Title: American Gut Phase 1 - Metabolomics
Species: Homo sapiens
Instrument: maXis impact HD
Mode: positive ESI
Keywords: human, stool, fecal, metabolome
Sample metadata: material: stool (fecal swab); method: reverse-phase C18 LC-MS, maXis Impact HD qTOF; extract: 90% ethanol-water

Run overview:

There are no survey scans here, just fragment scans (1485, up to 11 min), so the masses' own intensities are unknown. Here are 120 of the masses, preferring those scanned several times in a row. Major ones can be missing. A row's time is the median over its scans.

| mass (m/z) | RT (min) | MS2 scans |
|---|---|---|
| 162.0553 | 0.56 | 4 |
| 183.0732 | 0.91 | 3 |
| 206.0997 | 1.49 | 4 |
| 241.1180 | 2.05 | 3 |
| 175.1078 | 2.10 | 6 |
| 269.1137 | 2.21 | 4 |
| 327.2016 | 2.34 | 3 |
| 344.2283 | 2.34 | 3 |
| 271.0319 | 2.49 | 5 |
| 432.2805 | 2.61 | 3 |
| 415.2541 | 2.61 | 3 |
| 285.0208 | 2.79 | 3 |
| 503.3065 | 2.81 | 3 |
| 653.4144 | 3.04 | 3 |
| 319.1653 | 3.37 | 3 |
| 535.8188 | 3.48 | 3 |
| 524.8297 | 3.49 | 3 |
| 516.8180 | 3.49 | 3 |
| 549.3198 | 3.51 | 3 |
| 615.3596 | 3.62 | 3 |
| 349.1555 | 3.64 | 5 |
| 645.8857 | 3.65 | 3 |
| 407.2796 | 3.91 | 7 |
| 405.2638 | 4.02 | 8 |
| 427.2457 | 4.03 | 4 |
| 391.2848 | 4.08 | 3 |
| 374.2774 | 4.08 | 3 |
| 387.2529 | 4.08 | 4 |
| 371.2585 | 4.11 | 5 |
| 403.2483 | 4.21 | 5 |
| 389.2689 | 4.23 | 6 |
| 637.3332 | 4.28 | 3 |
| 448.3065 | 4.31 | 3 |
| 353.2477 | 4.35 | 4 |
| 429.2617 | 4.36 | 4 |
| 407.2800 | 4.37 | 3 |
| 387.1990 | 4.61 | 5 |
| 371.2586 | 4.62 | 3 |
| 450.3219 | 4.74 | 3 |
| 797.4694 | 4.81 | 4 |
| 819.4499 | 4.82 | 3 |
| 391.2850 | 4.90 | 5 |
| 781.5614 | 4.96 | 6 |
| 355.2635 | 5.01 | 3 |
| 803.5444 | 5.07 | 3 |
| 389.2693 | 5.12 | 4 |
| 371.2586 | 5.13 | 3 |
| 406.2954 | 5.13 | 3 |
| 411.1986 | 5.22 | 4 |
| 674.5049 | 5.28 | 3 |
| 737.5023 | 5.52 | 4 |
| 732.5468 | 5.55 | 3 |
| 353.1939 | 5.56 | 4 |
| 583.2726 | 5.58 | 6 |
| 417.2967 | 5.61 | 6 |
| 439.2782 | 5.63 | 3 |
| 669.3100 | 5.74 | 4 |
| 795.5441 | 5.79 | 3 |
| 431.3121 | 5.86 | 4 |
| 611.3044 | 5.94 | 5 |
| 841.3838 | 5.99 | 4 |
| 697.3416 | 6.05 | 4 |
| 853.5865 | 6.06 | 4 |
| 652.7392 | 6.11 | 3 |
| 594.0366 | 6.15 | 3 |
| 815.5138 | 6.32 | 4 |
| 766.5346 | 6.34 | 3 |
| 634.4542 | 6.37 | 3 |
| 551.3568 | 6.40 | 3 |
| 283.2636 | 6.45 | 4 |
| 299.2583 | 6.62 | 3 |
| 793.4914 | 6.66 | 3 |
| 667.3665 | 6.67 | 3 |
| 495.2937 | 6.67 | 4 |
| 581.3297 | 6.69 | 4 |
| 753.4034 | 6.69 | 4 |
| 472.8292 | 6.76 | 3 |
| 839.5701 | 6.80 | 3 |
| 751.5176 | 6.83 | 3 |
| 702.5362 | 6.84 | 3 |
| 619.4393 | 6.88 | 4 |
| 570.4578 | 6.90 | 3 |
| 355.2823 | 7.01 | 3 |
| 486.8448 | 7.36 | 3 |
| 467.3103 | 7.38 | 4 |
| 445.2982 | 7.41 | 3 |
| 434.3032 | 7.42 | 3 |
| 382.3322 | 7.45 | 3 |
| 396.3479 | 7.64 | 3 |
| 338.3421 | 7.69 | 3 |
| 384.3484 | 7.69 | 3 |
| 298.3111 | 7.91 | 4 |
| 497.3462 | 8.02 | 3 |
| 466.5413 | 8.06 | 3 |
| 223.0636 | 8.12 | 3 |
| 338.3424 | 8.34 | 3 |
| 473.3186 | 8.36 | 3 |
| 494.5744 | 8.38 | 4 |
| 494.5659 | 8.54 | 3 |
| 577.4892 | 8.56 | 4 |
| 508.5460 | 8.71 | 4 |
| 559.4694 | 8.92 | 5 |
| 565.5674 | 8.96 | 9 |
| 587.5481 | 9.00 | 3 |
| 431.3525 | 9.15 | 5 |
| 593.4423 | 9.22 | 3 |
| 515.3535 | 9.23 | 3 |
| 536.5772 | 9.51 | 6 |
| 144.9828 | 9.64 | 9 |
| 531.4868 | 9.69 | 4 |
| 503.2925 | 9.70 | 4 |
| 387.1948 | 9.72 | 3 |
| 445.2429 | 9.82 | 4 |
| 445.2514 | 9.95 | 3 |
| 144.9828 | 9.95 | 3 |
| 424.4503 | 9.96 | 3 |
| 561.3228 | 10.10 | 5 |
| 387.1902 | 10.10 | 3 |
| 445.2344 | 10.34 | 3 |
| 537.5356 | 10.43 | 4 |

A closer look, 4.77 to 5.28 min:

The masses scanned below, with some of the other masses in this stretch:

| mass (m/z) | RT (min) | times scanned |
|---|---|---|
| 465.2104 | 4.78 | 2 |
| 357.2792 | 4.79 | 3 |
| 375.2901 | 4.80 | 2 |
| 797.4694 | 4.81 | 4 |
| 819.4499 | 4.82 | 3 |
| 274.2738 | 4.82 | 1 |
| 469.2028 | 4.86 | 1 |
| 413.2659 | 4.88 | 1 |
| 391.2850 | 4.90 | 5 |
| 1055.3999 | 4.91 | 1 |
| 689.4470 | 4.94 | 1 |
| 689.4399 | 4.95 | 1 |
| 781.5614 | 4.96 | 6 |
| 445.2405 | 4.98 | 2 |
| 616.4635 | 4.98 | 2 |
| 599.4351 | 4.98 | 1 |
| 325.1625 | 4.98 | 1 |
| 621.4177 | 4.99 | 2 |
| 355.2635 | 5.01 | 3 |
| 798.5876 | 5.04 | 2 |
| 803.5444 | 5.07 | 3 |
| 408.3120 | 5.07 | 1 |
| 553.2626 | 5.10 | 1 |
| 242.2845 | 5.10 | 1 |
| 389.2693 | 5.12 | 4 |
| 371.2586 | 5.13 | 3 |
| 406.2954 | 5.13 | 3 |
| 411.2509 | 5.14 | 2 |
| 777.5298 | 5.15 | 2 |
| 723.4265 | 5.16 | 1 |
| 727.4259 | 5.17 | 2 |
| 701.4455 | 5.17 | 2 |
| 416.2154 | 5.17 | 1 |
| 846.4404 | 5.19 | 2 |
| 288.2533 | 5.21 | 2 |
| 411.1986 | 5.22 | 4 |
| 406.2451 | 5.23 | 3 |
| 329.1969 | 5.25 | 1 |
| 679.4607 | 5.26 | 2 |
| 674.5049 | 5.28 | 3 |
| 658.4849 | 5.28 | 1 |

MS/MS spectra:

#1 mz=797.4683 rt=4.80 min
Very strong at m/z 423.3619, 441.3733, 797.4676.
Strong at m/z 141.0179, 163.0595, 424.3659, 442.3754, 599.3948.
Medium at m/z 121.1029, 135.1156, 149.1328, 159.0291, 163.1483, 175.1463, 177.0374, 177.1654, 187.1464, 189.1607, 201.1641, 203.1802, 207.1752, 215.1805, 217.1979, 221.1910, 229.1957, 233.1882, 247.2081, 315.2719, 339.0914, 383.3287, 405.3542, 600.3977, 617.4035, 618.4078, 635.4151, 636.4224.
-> [M+H]+ of C42H68O14; a weak lead is Soyasaponin III, CC1(C)CC(O)C2(C)CCC3(C)C(=CCC4C5(C)CCC(OC6OC(C(=O)O)C(O)C(O)C6OC6OC(CO)C(O)C(O)C6O)C(C)(CO)C5CCC43C)C2C1 or something close to it. Estimated probability 0.67. Likely class: Prenol lipids.
Assigned peaks: m/z 135.1156 C10H15+ | m/z 141.0179 C6H5O4+ | m/z 149.1328 C11H17+ | m/z 159.0291 C6H7O5+ | m/z 163.0595 C6H11O5+ | m/z 163.1483 C12H19+ | m/z 201.1641 C15H21+ | m/z 203.1802 C15H23+ | m/z 207.1752 C14H23O+ | m/z 221.1910 C15H25O+ | m/z 229.1957 C17H25+ | m/z 233.1882 C16H25O+ | m/z 339.0914 C12H19O11+ | m/z 383.3287 C27H43O+ | m/z 405.3542 C23H49O5+ | m/z 423.3619 C30H47O+ | m/z 441.3733 C30H49O2+ | m/z 599.3948 C36H55O7+ | m/z 617.4035 C36H57O8+ | m/z 635.4151 C36H59O9+ | m/z 797.4676 C42H69O14+ (precursor)

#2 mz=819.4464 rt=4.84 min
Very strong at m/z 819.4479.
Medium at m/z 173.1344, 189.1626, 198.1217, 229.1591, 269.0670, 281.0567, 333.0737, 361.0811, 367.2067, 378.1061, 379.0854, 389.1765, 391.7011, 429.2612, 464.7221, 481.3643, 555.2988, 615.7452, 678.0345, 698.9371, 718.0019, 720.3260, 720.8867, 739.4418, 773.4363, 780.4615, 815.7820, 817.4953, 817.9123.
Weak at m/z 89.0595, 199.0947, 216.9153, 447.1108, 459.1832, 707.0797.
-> Comes out with scan 1, and the two masses fit one molecule, C42H68O14, as [M+H]+ there and [M+Na]+ here. The ion is then C42H68NaO14+.
Assigned peaks: m/z 89.0595 C4H9O2+ | m/z 189.1626 C14H21+ | m/z 199.0947 C8H16NaO4+ | m/z 229.1591 C16H21O+ | m/z 389.1765 C16H30NaO9+ | m/z 739.4418 C41H64NaO10+ (loss of CH4O4) | m/z 819.4479 C42H68NaO14+ (precursor)
Structure candidates for C42H68O14 [M+Na]+, most likely first: Soyasaponin III, CC1(C)CC(O)C2(C)CCC3(C)C(=CCC4C5(C)CCC(OC6OC(C(=O)O)C(O)C(O)C6OC6OC(CO)C(O)C(O)C6O)C(C)(CO)C5CCC43C)C2C1 (0.30) | CC1(C)CCC2(CO)C(O)CC3(C)C(=CCC4C5(C)CCC(OC6OC(C(=O)O)C(O)C(OC7OC(CO)C(O)C(O)C7O)C6O)C(C)(C)C5CCC43C)C2C1 (0.04) | none of these (0.66)

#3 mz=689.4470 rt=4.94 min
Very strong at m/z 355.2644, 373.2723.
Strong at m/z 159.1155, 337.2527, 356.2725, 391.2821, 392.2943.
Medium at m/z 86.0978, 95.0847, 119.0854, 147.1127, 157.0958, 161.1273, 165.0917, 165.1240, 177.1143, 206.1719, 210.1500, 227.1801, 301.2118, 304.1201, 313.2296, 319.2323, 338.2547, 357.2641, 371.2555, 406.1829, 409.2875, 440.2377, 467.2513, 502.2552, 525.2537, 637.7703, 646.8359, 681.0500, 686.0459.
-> By mass alone: 165.0917 C10H13O2+, 119.0854 C9H11+, 95.0847 C7H11+.

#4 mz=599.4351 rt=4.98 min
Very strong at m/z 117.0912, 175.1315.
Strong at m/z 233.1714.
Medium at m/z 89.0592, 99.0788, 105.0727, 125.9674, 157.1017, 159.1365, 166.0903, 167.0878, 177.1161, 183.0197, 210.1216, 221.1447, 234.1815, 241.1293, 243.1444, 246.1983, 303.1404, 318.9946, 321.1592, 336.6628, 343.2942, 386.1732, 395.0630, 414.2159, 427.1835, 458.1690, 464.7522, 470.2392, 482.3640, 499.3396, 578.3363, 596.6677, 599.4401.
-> Tentatively PPG (10), CC(O)COC(C)COC(C)COC(C)COC(C)COC(C)COC(C)COC(C)COC(C)COC(C)CO (C30H62O11, [M+H]+). Estimated probability 0.51. Likely class: Organooxygen compounds.
Assigned peaks: m/z 89.0592 C4H9O2+ | m/z 117.0912 C6H13O2+ | m/z 157.1017 C12H13+ | m/z 175.1315 C9H19O3+ | m/z 246.1983 C17H26O+• | m/z 599.4401 C30H63O11+ (precursor)
Structure candidates for C30H62O11 [M+H]+, most likely first: PPG (10), CC(O)COC(C)COC(C)COC(C)COC(C)COC(C)COC(C)COC(C)COC(C)COC(C)CO (0.51) | CC(O)COC(C)COC(C)COC(C)COC(C)COCC(C)OCC(C)OCC(C)OCC(C)OCC(C)O (0.19) | none of these (0.30)

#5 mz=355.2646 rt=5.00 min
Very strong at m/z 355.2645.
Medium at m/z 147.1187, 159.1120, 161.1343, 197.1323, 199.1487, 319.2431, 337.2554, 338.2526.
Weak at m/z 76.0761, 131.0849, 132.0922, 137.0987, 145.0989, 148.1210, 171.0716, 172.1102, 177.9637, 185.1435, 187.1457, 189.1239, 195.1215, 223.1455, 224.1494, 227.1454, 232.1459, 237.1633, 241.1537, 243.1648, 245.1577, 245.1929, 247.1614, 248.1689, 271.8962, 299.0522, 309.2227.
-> Composition C24H35O2+; not identified further. A better scan would help confirm this.

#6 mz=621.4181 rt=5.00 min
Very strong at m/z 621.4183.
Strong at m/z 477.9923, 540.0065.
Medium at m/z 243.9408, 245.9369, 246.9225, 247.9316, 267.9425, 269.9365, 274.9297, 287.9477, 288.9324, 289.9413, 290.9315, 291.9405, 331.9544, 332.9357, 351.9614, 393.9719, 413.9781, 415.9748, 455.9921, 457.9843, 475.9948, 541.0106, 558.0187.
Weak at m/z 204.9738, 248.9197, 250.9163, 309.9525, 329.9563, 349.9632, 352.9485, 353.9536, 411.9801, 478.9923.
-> Elutes with scan 4, and the two masses fit one molecule, C30H62O11, as [M+H]+ there and [M+Na]+ here. So this ion is probably C30H62NaO11+.

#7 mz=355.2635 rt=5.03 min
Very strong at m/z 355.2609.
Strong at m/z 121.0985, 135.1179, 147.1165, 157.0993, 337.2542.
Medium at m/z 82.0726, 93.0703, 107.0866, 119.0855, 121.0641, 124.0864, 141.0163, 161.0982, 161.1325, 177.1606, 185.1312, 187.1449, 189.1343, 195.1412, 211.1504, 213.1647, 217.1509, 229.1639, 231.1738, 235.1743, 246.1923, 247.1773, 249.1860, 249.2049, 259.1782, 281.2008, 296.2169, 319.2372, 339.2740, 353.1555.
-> Composition C24H35O2+; not identified further. Possibly formed in the source.

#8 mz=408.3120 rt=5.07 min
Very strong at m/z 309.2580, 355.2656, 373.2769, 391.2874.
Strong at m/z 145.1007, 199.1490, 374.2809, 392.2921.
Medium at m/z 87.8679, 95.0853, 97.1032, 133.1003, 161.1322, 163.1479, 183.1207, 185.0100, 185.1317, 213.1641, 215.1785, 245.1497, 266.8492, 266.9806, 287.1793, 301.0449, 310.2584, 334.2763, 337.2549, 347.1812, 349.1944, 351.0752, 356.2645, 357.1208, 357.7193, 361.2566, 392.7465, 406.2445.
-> Composition C24H42NO4+; not identified further. A better scan would help confirm this.

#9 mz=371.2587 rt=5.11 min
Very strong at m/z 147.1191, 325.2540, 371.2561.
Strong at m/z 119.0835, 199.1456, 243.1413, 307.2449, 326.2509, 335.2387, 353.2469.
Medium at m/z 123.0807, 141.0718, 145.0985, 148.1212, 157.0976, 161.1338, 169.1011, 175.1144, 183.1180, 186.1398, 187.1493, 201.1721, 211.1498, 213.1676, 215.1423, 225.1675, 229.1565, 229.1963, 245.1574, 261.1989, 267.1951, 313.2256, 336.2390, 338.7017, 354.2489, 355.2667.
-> Composition C24H35O3+; not identified further. A better scan would help confirm this.

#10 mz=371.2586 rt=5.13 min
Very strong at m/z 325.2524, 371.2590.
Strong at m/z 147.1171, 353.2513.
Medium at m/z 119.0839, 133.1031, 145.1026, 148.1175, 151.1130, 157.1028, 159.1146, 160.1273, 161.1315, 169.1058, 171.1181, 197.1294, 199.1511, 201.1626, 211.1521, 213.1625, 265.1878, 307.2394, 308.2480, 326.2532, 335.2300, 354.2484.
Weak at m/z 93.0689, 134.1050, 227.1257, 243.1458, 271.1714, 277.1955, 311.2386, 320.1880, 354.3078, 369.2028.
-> Composition C24H35O3+; not identified further. A better scan would help confirm this. Estimated probability 0.97.
Assigned peaks: m/z 93.0689 C7H9+ | m/z 147.1171 C11H15+ | m/z 161.1315 C12H17+ | m/z 201.1626 C15H21+ | m/z 213.1625 C16H21+ | m/z 277.1955 C21H25+ | m/z 325.2524 C23H33O+ (loss of CH2O2) | m/z 371.2590 C24H35O3+ (precursor)

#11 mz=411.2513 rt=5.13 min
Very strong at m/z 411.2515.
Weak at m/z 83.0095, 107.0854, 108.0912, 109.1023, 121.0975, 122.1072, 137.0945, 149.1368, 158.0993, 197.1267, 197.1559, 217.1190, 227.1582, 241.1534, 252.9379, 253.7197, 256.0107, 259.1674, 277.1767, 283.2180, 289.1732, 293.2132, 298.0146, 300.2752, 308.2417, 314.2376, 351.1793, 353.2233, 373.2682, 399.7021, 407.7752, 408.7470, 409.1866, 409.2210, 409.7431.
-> Tentative composition C24H36NaO4+. A better scan would help confirm this.

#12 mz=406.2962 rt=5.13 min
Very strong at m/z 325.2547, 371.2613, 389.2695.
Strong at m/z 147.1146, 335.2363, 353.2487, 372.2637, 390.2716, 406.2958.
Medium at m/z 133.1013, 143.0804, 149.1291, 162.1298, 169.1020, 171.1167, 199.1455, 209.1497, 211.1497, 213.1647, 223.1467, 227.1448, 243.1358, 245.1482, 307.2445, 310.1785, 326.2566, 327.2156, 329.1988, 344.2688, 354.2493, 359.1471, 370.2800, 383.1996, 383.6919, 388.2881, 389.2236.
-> Composition C24H40NO4+; not identified further. A better scan would help confirm this.

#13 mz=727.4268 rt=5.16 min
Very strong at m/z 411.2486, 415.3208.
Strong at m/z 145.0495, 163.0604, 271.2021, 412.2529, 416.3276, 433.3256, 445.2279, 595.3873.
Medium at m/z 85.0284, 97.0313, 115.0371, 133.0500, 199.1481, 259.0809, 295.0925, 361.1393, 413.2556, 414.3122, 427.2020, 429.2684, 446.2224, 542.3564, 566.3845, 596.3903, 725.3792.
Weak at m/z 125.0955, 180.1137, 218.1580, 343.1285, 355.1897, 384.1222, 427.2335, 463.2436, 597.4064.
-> Likely formula C38H62O13 ([M+H]+, ion C38H63O13+).

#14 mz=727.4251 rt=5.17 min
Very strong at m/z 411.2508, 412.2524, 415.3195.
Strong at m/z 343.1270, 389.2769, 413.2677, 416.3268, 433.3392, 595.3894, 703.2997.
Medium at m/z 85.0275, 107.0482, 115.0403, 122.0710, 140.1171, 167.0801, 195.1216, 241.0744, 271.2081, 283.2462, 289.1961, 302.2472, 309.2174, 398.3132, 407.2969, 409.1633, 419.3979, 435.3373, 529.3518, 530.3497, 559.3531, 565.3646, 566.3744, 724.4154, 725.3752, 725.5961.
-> Tentative composition C38H63O13+. A better scan would help confirm this.

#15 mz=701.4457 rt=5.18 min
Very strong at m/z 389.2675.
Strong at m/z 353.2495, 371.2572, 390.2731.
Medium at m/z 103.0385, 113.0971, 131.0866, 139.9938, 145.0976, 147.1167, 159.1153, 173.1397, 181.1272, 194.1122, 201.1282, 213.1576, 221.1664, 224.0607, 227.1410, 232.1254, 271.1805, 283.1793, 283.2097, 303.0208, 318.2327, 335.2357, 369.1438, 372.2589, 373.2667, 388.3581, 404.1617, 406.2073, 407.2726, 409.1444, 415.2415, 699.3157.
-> By mass alone: 147.1167 C11H15+, 103.0385 C4H7O3+.

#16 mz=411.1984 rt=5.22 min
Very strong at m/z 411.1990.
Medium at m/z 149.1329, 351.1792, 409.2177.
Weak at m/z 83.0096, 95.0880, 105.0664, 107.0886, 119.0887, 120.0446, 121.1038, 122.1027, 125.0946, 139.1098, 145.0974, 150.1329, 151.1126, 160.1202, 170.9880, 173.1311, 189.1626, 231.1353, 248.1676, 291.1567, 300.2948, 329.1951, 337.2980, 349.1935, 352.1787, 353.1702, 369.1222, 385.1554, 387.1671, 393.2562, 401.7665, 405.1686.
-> Tentative composition C19H32NaO8+. A better scan would help confirm this. Estimated probability 0.86.
Assigned peaks: m/z 83.0096 C2H4NaO2+ | m/z 139.1098 C7H16NaO+ | m/z 149.1329 C11H17+ | m/z 173.1311 C13H17+ | m/z 189.1626 C14H21+ | m/z 231.1353 C13H20NaO2+ | m/z 329.1951 C17H29O6+ (loss of C2H3NaO2) | m/z 411.1990 C19H32NaO8+ (precursor)

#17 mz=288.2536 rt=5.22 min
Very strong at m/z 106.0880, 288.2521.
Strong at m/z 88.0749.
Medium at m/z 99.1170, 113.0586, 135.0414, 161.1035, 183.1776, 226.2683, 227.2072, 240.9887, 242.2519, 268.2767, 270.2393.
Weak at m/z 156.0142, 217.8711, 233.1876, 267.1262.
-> Composition C16H34NO3+; not identified further. A better scan would help confirm this.

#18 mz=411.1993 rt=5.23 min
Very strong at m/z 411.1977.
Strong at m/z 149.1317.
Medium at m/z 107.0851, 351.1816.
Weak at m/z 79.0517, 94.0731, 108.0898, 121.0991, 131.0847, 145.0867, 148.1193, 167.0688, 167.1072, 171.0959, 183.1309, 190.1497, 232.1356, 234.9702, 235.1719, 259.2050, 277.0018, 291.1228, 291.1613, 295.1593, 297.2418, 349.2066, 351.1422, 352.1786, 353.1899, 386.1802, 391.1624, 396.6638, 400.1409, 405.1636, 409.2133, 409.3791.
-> Tentative composition C19H32NaO8+. Estimated probability 0.72.
Assigned peaks: m/z 107.0851 C8H11+ | m/z 131.0847 C10H11+ | m/z 149.1317 C11H17+ | m/z 167.1072 C10H15O2+ | m/z 259.2050 C18H27O+ | m/z 291.1228 C16H19O5+ | m/z 351.1422 C16H24NaO7+ (loss of C3H8O) | m/z 351.1816 C19H27O6+ | m/z 411.1977 C19H32NaO8+ (precursor)

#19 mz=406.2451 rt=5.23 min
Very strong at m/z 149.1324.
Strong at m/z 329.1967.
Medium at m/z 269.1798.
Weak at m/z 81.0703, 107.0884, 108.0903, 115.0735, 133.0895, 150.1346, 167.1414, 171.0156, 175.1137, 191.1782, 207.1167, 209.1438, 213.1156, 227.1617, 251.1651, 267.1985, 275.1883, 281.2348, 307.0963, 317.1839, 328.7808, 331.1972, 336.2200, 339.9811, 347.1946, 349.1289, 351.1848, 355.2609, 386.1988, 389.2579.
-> Tentative composition C19H36NO8+. A better scan would help confirm this. Estimated probability 0.82.
Assigned peaks: m/z 149.1324 C11H17+ | m/z 329.1967 C17H29O6+ (loss of C2H7NO2)

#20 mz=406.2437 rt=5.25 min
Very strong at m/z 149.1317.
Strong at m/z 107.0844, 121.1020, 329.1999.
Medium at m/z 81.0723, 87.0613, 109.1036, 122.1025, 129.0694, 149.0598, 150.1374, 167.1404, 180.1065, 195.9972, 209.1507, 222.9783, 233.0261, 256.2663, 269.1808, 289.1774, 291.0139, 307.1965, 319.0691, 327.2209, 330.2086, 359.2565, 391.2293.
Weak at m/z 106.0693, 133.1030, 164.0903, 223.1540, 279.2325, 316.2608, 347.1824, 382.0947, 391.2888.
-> Tentative composition C19H36NO8+. Estimated probability 0.77.
Assigned peaks: m/z 107.0844 C8H11+ | m/z 129.0694 C10H9+ | m/z 149.0598 C9H9O2+ | m/z 149.1317 C11H17+ | m/z 223.1540 C10H23O5+ | m/z 279.2325 C18H31O2+

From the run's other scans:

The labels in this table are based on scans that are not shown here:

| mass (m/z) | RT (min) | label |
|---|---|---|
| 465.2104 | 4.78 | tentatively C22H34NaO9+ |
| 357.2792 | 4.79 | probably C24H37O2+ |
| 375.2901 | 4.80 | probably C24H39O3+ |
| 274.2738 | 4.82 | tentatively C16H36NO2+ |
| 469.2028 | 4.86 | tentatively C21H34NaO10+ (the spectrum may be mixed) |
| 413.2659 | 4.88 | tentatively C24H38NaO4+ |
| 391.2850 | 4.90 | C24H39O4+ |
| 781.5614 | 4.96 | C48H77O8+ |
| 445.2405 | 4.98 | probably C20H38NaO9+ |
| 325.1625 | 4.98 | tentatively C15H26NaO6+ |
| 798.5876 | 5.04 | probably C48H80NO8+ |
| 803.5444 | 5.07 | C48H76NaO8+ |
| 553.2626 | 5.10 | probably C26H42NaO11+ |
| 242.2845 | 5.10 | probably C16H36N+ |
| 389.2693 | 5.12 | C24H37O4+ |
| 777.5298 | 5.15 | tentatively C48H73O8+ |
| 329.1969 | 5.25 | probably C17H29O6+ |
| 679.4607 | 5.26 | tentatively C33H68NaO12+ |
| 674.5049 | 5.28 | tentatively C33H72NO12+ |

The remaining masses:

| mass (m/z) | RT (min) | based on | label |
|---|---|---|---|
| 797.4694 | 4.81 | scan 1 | tentatively Soyasaponin III or an isomer, C42H68O14 [M+H]+ |
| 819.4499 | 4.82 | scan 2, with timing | probably [M+Na]+ of the molecule that gives 797.4694 (tentatively Soyasaponin III or an isomer) |
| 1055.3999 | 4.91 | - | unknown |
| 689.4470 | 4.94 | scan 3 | unknown |
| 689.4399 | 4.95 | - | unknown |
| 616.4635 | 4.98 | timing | probably [M+NH4]+ of the molecule that gives 599.4351 (tentatively PPG (10)), usually a lab contaminant |
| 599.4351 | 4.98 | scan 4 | tentatively PPG (10), C30H62O11 [M+H]+, usually a lab contaminant |
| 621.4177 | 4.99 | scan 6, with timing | probably [M+Na]+ of the molecule that gives 599.4351 (tentatively PPG (10)), usually a lab contaminant |
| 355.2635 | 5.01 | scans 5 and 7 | probably C24H35O2+ |
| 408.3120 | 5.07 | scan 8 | probably C24H42NO4+ |
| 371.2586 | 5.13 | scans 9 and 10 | probably C24H35O3+ |
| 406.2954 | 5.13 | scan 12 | probably C24H40NO4+ |
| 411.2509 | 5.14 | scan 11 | tentatively C24H36NaO4+ |
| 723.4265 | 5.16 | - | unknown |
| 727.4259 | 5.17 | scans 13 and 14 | probably C38H62O13 [M+H]+ |
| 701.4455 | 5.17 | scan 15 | unknown |
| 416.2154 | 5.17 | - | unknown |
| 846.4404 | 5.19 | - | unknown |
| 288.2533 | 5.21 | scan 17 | probably C16H34NO3+ |
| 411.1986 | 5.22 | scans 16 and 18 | tentatively C19H32NaO8+ |
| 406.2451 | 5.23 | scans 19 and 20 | tentatively C19H36NO8+ |
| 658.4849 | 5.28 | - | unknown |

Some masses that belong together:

- At 4.81 min, 2 masses probably come from one molecule, tentatively Soyasaponin III or an isomer (C42H68O14): 797.4694 [M+H]+ and 819.4499 [M+Na]+.
- At 4.98 min, 3 masses probably come from one molecule, tentatively PPG (10) (C30H62O11), usually a lab contaminant: 599.4351 [M+H]+, 621.4177 [M+Na]+ and 616.4635 [M+NH4]+.